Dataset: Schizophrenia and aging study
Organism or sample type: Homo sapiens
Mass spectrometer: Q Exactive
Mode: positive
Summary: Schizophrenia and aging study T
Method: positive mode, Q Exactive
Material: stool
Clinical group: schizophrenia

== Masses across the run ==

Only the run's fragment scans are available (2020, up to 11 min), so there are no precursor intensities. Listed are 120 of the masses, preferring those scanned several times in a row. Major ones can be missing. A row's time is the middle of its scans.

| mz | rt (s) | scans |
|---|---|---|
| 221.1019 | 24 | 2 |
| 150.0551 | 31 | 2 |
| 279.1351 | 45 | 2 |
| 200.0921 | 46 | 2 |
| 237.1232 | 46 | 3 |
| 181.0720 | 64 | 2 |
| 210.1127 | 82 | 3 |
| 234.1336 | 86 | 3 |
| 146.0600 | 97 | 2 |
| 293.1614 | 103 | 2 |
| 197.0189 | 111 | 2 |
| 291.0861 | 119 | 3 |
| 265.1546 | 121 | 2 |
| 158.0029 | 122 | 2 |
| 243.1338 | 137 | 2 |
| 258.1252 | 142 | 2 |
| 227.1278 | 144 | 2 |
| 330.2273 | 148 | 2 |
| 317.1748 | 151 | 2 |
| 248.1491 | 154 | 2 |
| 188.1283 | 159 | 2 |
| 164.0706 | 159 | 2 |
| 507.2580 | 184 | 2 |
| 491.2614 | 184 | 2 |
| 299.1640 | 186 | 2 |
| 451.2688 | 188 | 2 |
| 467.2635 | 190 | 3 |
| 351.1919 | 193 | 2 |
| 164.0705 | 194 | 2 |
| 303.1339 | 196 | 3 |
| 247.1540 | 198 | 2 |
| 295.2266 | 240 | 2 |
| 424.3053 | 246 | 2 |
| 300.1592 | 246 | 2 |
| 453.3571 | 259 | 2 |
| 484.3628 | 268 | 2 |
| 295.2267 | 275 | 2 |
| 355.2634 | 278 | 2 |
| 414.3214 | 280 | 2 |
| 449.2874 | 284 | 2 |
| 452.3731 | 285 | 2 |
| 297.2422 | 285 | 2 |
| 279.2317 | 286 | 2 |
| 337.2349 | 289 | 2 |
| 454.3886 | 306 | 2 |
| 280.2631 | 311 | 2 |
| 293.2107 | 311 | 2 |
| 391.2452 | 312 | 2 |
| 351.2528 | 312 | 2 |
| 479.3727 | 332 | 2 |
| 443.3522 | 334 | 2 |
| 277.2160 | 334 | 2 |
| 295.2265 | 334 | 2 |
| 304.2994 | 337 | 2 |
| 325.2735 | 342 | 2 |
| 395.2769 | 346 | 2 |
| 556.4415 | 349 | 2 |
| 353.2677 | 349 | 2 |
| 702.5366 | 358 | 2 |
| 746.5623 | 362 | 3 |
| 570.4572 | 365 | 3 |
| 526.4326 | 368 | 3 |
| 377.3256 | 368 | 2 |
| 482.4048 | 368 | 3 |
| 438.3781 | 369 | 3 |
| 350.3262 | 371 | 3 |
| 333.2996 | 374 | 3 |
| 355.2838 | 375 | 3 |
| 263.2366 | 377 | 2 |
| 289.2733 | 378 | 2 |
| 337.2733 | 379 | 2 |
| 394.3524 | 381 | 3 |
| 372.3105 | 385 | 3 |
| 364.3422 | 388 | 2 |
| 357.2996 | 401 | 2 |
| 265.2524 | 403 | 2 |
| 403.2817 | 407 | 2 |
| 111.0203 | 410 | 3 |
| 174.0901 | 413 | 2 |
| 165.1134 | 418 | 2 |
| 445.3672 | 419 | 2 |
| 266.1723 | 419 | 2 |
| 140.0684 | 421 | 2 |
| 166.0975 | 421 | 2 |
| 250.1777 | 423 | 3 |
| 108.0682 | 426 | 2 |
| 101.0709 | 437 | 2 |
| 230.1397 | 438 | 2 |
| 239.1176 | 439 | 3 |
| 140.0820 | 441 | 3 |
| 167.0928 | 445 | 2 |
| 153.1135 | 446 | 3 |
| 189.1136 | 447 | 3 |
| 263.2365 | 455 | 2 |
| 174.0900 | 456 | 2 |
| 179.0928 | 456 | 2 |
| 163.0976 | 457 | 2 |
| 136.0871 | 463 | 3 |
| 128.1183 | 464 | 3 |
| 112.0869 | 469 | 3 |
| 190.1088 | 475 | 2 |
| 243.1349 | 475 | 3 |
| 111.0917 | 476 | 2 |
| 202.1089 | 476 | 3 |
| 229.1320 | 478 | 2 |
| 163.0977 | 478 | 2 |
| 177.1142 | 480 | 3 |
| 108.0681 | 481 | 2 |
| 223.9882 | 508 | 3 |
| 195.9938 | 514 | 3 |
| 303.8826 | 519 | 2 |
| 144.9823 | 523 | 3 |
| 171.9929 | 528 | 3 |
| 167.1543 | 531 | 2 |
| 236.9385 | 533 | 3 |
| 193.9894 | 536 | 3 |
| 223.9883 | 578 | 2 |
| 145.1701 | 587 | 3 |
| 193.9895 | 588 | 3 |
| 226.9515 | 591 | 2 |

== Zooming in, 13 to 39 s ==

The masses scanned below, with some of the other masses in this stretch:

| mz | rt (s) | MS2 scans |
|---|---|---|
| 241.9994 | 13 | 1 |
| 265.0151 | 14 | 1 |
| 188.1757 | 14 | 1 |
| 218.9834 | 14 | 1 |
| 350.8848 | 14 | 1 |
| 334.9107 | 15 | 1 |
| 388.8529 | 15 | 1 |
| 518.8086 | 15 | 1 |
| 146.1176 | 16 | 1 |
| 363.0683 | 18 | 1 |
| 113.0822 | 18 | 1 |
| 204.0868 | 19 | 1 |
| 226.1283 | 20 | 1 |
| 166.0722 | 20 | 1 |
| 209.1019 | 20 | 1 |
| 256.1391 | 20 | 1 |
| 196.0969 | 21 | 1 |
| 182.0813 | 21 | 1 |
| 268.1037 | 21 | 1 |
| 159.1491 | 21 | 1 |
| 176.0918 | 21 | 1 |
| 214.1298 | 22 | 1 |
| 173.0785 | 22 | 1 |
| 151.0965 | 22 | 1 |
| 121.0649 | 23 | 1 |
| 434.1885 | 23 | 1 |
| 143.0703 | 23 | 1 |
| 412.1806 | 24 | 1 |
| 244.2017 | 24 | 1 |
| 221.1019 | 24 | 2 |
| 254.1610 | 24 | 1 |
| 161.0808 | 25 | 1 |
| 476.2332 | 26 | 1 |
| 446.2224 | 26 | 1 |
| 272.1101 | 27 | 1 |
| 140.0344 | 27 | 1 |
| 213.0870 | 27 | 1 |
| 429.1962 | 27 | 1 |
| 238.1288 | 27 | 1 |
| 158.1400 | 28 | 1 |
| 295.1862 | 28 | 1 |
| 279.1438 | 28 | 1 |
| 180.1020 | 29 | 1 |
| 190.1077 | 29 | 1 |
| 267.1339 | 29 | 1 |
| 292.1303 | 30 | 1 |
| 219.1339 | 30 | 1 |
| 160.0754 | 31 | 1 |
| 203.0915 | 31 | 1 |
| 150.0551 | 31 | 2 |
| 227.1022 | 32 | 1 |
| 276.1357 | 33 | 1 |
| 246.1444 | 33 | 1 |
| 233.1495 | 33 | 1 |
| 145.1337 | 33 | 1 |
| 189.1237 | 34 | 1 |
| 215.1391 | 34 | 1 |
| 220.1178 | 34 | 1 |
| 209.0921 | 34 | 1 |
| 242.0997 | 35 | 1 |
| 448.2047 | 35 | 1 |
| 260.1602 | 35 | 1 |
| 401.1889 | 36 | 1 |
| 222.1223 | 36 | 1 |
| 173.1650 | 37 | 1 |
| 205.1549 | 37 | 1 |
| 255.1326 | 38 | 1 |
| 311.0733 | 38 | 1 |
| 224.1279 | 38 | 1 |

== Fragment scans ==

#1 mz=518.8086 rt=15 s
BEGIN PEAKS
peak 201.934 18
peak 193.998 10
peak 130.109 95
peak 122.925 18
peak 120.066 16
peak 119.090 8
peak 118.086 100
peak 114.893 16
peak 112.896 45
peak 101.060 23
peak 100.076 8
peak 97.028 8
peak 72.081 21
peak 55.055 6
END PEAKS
By mass alone: 120.066 C4H10NO3+, 118.086 C5H12NO2+, 101.060 C5H9O2+, 100.076 C5H10NO+, 97.028 C5H5O2+, 72.081 C4H10N+, 55.055 C4H7+. Formula: undetermined. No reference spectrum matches.

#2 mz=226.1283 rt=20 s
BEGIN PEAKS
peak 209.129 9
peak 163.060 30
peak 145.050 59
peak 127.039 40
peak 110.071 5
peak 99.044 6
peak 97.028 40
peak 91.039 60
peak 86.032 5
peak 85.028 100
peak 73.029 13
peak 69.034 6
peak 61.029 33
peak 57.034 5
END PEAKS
Tentatively Eleutheroside C, CCOC1OC(CO)C(O)C(O)C1O or a related isomer (C8H16O6, [M+NH4]+). Estimated probability 0.62.
Peak assignments: 163.060 C6H11O5+; 145.050 C6H9O4+; 127.039 C6H7O3+; 99.044 C5H7O2+; 97.028 C5H5O2+; 91.039 C3H7O3+; 85.028 C4H5O2+; 73.029 C3H5O2+; 69.034 C4H5O+; 61.029 C2H5O2+; 57.034 C3H5O+

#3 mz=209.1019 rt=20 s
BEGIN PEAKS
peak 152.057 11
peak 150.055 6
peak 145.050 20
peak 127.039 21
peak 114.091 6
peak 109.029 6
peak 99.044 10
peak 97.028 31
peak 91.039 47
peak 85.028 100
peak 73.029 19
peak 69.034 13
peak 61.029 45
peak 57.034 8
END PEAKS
Comes out with scan 2, and the two masses fit one molecule, C8H16O6, as [M+NH4]+ there and [M+H]+ here. That would make the ion C8H17O6+.
Candidates for C8H16O6 [M+H]+, with the chance of each: 0.35 Eleutheroside C, CCOC1OC(CO)C(O)C(O)C1O; 0.65 none of these
Peak assignments: 145.050 C6H9O4+; 127.039 C6H7O3+; 109.029 C6H5O2+; 99.044 C5H7O2+; 97.028 C5H5O2+; 91.039 C3H7O3+; 85.028 C4H5O2+; 73.029 C3H5O2+; 69.034 C4H5O+; 61.029 C2H5O2+; 57.034 C3H5O+

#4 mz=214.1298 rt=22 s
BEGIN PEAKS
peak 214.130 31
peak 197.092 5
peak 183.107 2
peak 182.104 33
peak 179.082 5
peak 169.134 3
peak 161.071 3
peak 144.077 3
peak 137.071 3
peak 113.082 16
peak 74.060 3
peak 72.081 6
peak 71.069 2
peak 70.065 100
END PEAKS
Composition C8H16N5O2+; not identified further. Estimated probability 0.94.
Peak assignments: 214.130 C8H16N5O2+ precursor; 182.104 C7H12N5O+ loss of CH4O; 113.082 C4H9N4+; 72.081 C4H10N+; 70.065 C4H8N+

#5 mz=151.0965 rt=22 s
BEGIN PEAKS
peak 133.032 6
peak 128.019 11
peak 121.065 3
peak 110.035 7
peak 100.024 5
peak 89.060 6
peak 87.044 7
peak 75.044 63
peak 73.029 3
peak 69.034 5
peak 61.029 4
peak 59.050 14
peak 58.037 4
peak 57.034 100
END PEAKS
Likely formula C6H14O4 ([M+H]+, ion C6H15O4+). Estimated probability 0.98.
Peak assignments: 89.060 C4H9O2+ loss of C2H6O2; 87.044 C4H7O2+; 75.044 C3H7O2+ loss of C3H8O2; 69.034 C4H5O+; 59.050 C3H7O+ loss of C3H8O3; 57.034 C3H5O+

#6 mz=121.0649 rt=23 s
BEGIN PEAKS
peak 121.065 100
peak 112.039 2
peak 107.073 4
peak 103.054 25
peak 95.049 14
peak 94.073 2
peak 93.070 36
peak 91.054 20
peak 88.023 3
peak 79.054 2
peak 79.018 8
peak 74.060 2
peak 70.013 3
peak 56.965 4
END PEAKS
Composition C8H9O+; not identified further. Estimated probability 1.00.
Peak assignments: 121.065 C8H9O+ precursor; 103.054 C8H7+ loss of H2O; 95.049 C6H7O+ loss of C2H2; 93.070 C7H9+ loss of CO; 91.054 C7H7+ loss of CH2O; 79.054 C6H7+ loss of C2H2O; 79.018 C5H3O+ loss of C3H6

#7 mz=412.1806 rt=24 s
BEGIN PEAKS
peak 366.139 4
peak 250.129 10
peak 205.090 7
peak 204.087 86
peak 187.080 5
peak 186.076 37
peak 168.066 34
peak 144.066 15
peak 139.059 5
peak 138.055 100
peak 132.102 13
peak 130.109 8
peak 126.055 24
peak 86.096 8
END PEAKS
Likely formula C16H29NO11 ([M+H]+, ion C16H30NO11+). Estimated probability 0.98.
Candidates for C16H29NO11 [M+H]+, with the chance of each: 0.19 CCOC1OC(CO)C(O)C(OC2OC(CO)C(O)C(O)C2O)C1NC(C)=O (in silico); 0.81 none of these
Peak assignments: 250.129 C10H20NO6+; 204.087 C8H14NO5+; 186.076 C8H12NO4+; 168.066 C8H10NO3+; 144.066 C6H10NO3+; 138.055 C7H8NO2+; 132.102 C6H14NO2+; 126.055 C6H8NO2+; 86.096 C5H12N+

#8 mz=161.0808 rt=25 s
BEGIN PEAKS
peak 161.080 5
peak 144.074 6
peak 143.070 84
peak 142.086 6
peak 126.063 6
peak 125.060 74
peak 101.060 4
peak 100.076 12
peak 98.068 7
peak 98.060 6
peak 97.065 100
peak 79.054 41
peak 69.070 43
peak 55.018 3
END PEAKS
Likely formula C7H12O4 ([M+H]+, ion C7H13O4+). Estimated probability 0.96.
Peak assignments: 161.080 C7H13O4+ precursor; 143.070 C7H11O3+ loss of H2O; 125.060 C7H9O2+ loss of 2 H2O; 101.060 C5H9O2+ loss of C2H4O2; 97.065 C6H9O+ loss of CH2O2 + H2O; 79.054 C6H7+; 69.070 C5H9+ loss of C2H4O4

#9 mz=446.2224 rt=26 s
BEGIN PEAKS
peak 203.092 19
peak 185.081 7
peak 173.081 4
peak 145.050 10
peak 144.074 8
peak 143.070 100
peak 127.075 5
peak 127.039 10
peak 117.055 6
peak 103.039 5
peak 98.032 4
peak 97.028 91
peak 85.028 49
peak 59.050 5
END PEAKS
Ranked ion formulas (unconfirmed): C17H36NO12+ 0.80. If right, neutral C17H32O12, [M+NH4]+. If C17H36NO12+: fragment formulas: 203.092 C9H15O5+, 185.081 C9H13O4+, 173.081 C8H13O4+, 145.050 C6H9O4+, 143.070 C7H11O3+, 127.075 C7H11O2+, 127.039 C6H7O3+, 117.055 C5H9O3+, 103.039 C4H7O3+, 97.028 C5H5O2+, 85.028 C4H5O2+, 59.050 C3H7O+. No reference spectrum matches. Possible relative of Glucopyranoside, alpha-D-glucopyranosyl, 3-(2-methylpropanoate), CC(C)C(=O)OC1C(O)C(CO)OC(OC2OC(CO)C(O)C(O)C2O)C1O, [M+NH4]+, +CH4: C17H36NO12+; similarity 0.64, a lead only.

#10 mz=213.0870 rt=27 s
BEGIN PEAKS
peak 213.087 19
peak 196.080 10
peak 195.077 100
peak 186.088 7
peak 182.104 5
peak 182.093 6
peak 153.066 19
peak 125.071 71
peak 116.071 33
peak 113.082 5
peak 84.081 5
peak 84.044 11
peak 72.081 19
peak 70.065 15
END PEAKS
Likely formula C9H12N2O4 ([M+H]+, ion C9H13N2O4+). Estimated probability 0.91.
Candidates for C9H12N2O4 [M+H]+, with the chance of each: 0.13 O=C(O)CC1NC(=O)C2CCCN2C1=O; 0.87 none of these
Peak assignments: 213.087 C9H13N2O4+ precursor; 195.077 C9H11N2O3+ loss of H2O; 153.066 C7H9N2O2+ loss of C2H4O2; 125.071 C6H9N2O+ loss of C3H4O3; 116.071 C5H10NO2+ loss of C4H3NO2; 84.081 C5H10N+; 84.044 C4H6NO+; 72.081 C4H10N+; 70.065 C4H8N+

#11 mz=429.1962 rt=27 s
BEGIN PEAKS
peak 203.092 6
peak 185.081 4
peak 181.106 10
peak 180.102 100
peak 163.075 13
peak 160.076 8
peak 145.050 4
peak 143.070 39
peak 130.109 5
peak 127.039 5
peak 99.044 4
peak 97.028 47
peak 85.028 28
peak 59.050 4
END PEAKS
By mass alone: 143.070 C7H11O3+, 127.039 C6H7O3+, 97.028 C5H5O2+, 85.028 C4H5O2+. Formula: undetermined. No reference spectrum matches.

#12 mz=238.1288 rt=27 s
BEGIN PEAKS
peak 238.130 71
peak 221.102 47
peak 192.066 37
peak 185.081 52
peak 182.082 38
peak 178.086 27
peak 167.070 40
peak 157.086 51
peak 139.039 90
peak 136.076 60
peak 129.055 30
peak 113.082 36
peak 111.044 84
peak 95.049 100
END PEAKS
Neutral losses: NH3 to 221.102. By mass alone: 113.082 C4H9N4+. Formula: undetermined. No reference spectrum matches.

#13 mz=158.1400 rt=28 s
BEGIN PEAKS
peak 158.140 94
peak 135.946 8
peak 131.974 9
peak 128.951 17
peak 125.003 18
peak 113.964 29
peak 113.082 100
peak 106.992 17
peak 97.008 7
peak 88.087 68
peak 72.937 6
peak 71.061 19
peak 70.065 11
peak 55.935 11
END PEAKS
Best ion formula, uncertain: C6H16N5+. Estimated probability 0.80.
Peak assignments: 158.140 C6H16N5+ precursor; 113.082 C4H9N4+ loss of C2H7N; 88.087 C3H10N3+ loss of C3H6N2; 71.061 C3H7N2+ loss of C3H9N3; 70.065 C4H8N+ loss of C2H8N4

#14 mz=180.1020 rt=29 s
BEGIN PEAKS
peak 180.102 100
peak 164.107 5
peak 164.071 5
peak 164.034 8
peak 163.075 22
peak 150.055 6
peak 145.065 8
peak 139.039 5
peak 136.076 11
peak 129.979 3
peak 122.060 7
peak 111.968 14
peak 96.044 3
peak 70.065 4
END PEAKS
Composition C10H14NO2+; not identified further. Estimated probability 0.93.
Peak assignments: 180.102 C10H14NO2+ precursor; 164.071 C9H10NO2+ loss of CH4; 163.075 C10H11O2+ loss of NH3; 150.055 C8H8NO2+ loss of C2H6; 145.065 C10H9O+ loss of H2O + NH3; 136.076 C8H10NO+ loss of C2H4O; 122.060 C7H8NO+ loss of C3H6O; 96.044 C5H6NO+ loss of C5H8O; 70.065 C4H8N+

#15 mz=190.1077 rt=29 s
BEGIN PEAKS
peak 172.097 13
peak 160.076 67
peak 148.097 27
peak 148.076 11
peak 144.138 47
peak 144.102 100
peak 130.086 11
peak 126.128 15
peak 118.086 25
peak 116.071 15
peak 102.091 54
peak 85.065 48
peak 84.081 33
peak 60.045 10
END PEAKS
Composition C8H16NO4+; not identified further. Estimated probability 0.98. Class: Carboxylic acids and derivatives.
Peak assignments: 172.097 C8H14NO3+ loss of H2O; 148.097 C6H14NO3+ loss of C2H2O; 144.102 C7H14NO2+ loss of CH2O2; 130.086 C6H12NO2+ loss of C2H4O2; 118.086 C5H12NO2+ loss of C3H4O2; 116.071 C5H10NO2+ loss of C3H6O2; 102.091 C5H12NO+ loss of C3H4O3; 85.065 C5H9O+; 84.081 C5H10N+; 60.045 C2H6NO+

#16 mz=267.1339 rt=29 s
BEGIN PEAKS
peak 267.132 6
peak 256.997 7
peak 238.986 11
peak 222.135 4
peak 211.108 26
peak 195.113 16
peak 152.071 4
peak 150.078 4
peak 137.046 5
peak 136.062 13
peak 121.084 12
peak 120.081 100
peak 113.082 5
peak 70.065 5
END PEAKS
Likely formula C13H18N2O4 ([M+H]+, ion C13H19N2O4+). Estimated probability 0.91. Class: Carboxylic acids and derivatives.
Peak assignments: 267.132 C13H19N2O4+ precursor; 211.108 C10H15N2O3+ loss of C3H4O; 195.113 C10H15N2O2+ loss of C3H4O2; 152.071 C8H10NO2+; 120.081 C8H10N+; 70.065 C4H8N+

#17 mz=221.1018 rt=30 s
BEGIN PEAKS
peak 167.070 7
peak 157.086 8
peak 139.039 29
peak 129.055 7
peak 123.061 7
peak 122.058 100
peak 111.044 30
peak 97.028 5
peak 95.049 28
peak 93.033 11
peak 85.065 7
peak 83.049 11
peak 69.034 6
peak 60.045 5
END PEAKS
Composition C9H17O6+; not identified further. Estimated probability 0.98.
Peak assignments: 167.070 C9H11O3+ loss of 3 H2O; 157.086 C8H13O3+ loss of CH2O2 + H2O; 139.039 C7H7O3+; 129.055 C6H9O3+ loss of C3H8O3; 111.044 C6H7O2+; 97.028 C5H5O2+; 95.049 C6H7O+; 93.033 C6H5O+; 85.065 C5H9O+; 83.049 C5H7O+; 69.034 C4H5O+

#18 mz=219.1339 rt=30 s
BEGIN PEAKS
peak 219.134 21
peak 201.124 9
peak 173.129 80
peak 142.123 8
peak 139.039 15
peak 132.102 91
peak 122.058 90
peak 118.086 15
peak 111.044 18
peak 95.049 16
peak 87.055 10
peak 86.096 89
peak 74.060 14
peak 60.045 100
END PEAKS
Likely formula C9H18N2O4 ([M+H]+, ion C9H19N2O4+). Estimated probability 0.95. Class: Carboxylic acids and derivatives.
Candidates for C9H18N2O4 [M+H]+, with the chance of each: 0.06 Ser-Ile, CCC(C)C(NC(=O)C(N)CO)C(=O)O; 0.05 Serylleucine, CC(C)CC(NC(=O)C(N)CO)C(=O)O; 0.89 none of these
Peak assignments: 219.134 C9H19N2O4+ precursor; 201.124 C9H17N2O3+ loss of H2O; 173.129 C8H17N2O2+ loss of CH2O2; 142.123 C8H16NO+ loss of CH3NO3; 132.102 C6H14NO2+ loss of C3H5NO2; 118.086 C5H12NO2+; 111.044 C6H7O2+; 95.049 C6H7O+; 87.055 C3H7N2O+; 86.096 C5H12N+; 74.060 C3H8NO+; 60.045 C2H6NO+

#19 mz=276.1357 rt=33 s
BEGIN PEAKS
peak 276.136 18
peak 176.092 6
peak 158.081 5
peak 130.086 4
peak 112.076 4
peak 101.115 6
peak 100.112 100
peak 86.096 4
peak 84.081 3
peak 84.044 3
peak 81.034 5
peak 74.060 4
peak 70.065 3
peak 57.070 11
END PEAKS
Ranked ion formulas (unconfirmed): C12H23NO4P+ 0.63. If C12H23NO4P+: assigned product ions: 100.112 C6H14N+, 81.034 C5H5O+, 74.060 C3H8NO+, 57.070 C4H9+. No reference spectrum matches.

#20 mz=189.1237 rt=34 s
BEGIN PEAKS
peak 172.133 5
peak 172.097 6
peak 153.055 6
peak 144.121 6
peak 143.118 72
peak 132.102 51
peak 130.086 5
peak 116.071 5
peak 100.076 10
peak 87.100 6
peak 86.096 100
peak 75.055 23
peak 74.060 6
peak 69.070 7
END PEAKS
Likely formula C8H16N2O3 ([M+H]+, ion C8H17N2O3+). Estimated probability 0.92.
Candidates for C8H16N2O3 [M+H]+, with the chance of each: 0.15 Gly-Ile, CCC(C)C(NC(=O)CN)C(=O)O; 0.12 Gly-Leu, CC(C)CC(NC(=O)CN)C(=O)O; 0.73 none of these
Peak assignments: 172.097 C8H14NO3+ loss of NH3; 143.118 C7H15N2O+ loss of CH2O2; 132.102 C6H14NO2+ loss of C2H3NO; 130.086 C6H12NO2+ loss of C2H5NO; 116.071 C5H10NO2+ loss of C3H7NO; 100.076 C5H10NO+ loss of C3H7NO2; 86.096 C5H12N+; 75.055 C2H7N2O+; 74.060 C3H8NO+; 69.070 C5H9+

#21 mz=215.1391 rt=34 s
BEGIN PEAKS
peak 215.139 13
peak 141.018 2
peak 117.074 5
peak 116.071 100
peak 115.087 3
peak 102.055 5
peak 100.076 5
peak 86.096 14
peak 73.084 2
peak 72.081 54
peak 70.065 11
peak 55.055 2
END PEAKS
Valylproline, C10H18N2O3, [M+H]+, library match (level 2). SMILES N1(C(=O)C(N)C(C)C)CCCC1C(=O)O.
Peak assignments: 215.139 C10H19N2O3+ precursor; 116.071 C5H10NO2+ (*N1CCCC1C(=O)O); 86.096 C5H12N+; 72.081 C4H10N+ valine immonium; 70.065 C4H8N+ pyrrolinium (proline/pyrrolidine immonium); 55.055 C4H7+

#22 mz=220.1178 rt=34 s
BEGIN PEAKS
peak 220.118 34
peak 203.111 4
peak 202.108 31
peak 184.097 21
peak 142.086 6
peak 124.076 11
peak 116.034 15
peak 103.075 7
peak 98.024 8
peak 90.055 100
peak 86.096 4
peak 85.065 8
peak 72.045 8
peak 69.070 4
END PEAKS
Level 2: pantothenic acid | C9H17NO5 | [M+H]+ | CC(C)(CO)C(O)C(=O)NCCC(=O)O.
Peak assignments: 220.118 C9H18NO5+ precursor; 202.108 C9H16NO4+ loss of H2O; 184.097 C9H14NO3+ loss of 2 H2O; 142.086 C7H12NO2+ loss of C2H6O3; 124.076 C7H10NO+; 116.034 C4H6NO3+ (*C(=O)NCCC(=O)O); 103.075 C5H11O2+ (*C(O)C(C)(C)CO); 98.024 C4H4NO2+; 90.055 C3H8NO2+; 86.096 C5H12N+; 85.065 C5H9O+; 72.045 C3H6NO+; 69.070 C5H9+

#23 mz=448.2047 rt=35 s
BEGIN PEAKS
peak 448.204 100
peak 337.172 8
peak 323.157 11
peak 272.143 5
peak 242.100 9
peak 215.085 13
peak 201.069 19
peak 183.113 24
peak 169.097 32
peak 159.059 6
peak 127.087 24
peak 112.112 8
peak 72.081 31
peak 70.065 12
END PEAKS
Ranked ion formulas (unconfirmed): C26H30N3O2S+ 0.80. If right, neutral C26H29N3O2S, [M+H]+. If C26H30N3O2S+: assigned ions: 323.157 C20H23N2S+, 242.100 C15H16NS+, 183.113 C9H15N2O2+, 169.097 C8H13N2O2+, 159.059 C6H11N2OS+, 127.087 C6H11N2O+, 112.112 C7H14N+, 72.081 C4H10N+, 70.065 C4H8N+. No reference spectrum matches.

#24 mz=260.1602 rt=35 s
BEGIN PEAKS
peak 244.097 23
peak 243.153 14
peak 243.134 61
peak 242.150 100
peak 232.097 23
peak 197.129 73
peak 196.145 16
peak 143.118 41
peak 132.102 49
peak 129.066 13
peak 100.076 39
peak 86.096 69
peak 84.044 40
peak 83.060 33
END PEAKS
Likely formula C11H21N3O4 ([M+H]+, ion C11H22N3O4+). Estimated probability 0.96. Class: Carboxylic acids and derivatives.
Candidates for C11H21N3O4 [M+H]+, with the chance of each: 0.10 Gln-Ile, CCC(C)C(NC(=O)C(N)CCC(N)=O)C(=O)O; 0.06 Gln-Leu, CC(C)CC(NC(=O)C(N)CCC(N)=O)C(=O)O; 0.84 none of these
Peak assignments: 243.134 C11H19N2O4+ loss of NH3; 242.150 C11H20N3O3+ loss of H2O; 197.129 C10H17N2O2+ loss of CH5NO2; 196.145 C10H18N3O+ loss of CH2O2 + H2O; 143.118 C7H15N2O+; 132.102 C6H14NO2+; 129.066 C5H9N2O2+; 100.076 C5H10NO+; 86.096 C5H12N+; 84.044 C4H6NO+; 83.060 C4H7N2+

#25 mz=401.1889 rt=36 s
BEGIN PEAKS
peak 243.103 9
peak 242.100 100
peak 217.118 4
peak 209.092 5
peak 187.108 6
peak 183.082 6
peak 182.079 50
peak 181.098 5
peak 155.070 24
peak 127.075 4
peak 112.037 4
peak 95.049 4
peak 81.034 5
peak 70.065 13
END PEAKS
Likely formula C16H30N2O8 ([M+Na]+, ion C16H30N2NaO8+). This ion alone may not settle the call. Estimated probability 0.73.
Peak assignments: 242.100 C9H17NNaO5+; 217.118 C9H17N2O4+; 209.092 C10H13N2O3+; 187.108 C8H15N2O3+; 182.079 C7H13NNaO3+; 181.098 C9H13N2O2+; 155.070 C8H11O3+; 127.075 C7H11O2+; 95.049 C6H7O+; 81.034 C5H5O+; 70.065 C4H8N+

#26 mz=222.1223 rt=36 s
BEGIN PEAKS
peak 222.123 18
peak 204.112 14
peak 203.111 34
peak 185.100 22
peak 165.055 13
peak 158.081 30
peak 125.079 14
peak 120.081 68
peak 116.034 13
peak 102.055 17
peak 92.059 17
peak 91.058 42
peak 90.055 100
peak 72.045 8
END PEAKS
Composition C11H16N3O2+; not identified further.

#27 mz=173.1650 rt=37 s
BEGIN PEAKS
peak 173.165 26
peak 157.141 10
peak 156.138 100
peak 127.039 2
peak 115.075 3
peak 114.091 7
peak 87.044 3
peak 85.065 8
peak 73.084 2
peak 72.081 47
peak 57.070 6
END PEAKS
Likely formula C9H20N2O ([M+H]+, ion C9H21N2O+). Estimated probability 0.99.
Peak assignments: 173.165 C9H21N2O+ precursor; 156.138 C9H18NO+ loss of NH3; 114.091 C6H12NO+ loss of C3H9N; 85.065 C5H9O+ loss of C4H12N2; 72.081 C4H10N+; 57.070 C4H9+

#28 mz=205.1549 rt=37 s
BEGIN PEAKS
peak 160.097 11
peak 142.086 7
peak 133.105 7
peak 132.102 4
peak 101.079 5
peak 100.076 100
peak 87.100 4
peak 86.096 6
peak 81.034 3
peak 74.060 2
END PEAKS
Composition C9H21N2O3+; not identified further. Estimated probability 0.98.
Peak assignments: 160.097 C7H14NO3+ loss of C2H7N; 142.086 C7H12NO2+; 100.076 C5H10NO+; 86.096 C5H12N+

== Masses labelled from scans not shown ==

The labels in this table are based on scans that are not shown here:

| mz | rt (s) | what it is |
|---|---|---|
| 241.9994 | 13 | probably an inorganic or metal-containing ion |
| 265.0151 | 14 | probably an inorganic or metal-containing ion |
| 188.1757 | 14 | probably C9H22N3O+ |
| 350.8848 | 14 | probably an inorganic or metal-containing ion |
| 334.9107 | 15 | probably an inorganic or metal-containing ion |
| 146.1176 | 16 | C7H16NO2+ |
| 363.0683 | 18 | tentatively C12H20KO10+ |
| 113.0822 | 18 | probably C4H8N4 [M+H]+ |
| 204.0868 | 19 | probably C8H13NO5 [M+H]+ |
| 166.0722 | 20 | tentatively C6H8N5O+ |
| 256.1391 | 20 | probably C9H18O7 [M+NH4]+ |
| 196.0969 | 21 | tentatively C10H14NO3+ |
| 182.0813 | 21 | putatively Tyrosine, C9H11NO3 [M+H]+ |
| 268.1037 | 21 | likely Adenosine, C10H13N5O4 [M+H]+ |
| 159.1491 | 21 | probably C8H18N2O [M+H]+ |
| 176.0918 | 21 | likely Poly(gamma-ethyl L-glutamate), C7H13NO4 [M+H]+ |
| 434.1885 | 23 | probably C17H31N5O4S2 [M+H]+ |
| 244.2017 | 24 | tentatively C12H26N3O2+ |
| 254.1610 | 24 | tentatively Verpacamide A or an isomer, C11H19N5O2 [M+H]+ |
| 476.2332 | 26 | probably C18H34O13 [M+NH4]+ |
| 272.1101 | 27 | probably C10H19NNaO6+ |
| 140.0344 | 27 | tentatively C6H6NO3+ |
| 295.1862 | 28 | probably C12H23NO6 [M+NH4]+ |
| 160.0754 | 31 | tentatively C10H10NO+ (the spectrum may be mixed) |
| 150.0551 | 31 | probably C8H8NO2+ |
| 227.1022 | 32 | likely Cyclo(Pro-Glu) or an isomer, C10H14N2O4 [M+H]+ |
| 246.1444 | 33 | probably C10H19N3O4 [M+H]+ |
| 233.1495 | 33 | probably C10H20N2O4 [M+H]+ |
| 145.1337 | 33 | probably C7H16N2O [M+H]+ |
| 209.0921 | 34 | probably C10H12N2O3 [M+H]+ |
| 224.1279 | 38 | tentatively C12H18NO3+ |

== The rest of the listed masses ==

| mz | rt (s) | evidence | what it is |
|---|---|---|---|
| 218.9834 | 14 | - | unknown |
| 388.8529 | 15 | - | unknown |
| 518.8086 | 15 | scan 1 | unknown |
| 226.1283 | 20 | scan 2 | tentatively Eleutheroside C or an isomer, C8H16O6 [M+NH4]+ |
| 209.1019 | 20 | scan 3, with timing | probably [M+H]+ of the molecule that gives 226.1283 (tentatively Eleutheroside C or an isomer) |
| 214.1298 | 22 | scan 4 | C8H16N5O2+ |
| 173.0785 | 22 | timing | probably [M+Na]+ of the molecule that gives 151.0965 (C6H14O4) |
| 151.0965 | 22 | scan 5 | probably C6H14O4 [M+H]+ |
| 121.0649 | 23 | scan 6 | C8H9O+ |
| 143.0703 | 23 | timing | probably [M+H-H2O]+ of the molecule that gives 161.0808 (C7H12O4) |
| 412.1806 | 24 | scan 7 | probably C16H29NO11 [M+H]+ |
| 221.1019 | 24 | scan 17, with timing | probably [M+H-H2O]+ of the molecule that gives 256.1391 (C9H18O7) |
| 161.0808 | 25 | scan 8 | probably C7H12O4 [M+H]+ |
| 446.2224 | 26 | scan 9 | unknown |
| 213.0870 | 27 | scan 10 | probably C9H12N2O4 [M+H]+ |
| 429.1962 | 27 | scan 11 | unknown |
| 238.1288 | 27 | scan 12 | unknown |
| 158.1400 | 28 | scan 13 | tentatively C6H16N5+ |
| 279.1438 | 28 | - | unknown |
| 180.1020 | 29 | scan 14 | C10H14NO2+ |
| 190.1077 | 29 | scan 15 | C8H16NO4+ |
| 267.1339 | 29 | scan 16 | probably C13H18N2O4 [M+H]+ |
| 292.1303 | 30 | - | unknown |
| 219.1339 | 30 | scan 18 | probably C9H18N2O4 [M+H]+ |
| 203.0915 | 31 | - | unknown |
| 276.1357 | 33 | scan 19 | unknown |
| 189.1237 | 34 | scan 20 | probably C8H16N2O3 [M+H]+ |
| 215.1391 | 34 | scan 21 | putatively Valylproline, C10H18N2O3 [M+H]+ |
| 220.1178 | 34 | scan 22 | putatively pantothenic acid, C9H17NO5 [M+H]+ |
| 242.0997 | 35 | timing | probably [M+Na]+ of the molecule that gives 220.1178 (putatively pantothenic acid) |
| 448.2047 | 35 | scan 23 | unknown |
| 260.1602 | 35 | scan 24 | probably C11H21N3O4 [M+H]+ |
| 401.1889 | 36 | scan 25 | probably C16H30N2O8 [M+Na]+ |
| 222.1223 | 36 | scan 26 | probably C11H16N3O2+ |
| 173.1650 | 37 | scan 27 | probably C9H20N2O [M+H]+ |
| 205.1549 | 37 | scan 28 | C9H21N2O3+ |
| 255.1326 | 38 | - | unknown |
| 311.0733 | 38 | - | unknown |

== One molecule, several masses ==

- At 20 s, 2 masses probably come from one molecule, tentatively Eleutheroside C or an isomer (C8H16O6): 226.1283 [M+NH4]+ and 209.1019 [M+H]+.
- At 20 s, 2 masses probably come from one molecule, C9H18O7: 256.1391 [M+NH4]+ and 221.1019 [M+H-H2O]+.
- At 22 s, 2 masses probably come from one molecule, C6H14O4: 151.0965 [M+H]+ and 173.0785 [M+Na]+.
- At 25 s, 2 masses probably come from one molecule, C7H12O4: 161.0808 [M+H]+ and 143.0703 [M+H-H2O]+.
- At 34 s, 2 masses probably come from one molecule, putatively pantothenic acid (C9H17NO5): 220.1178 [M+H]+ and 242.0997 [M+Na]+.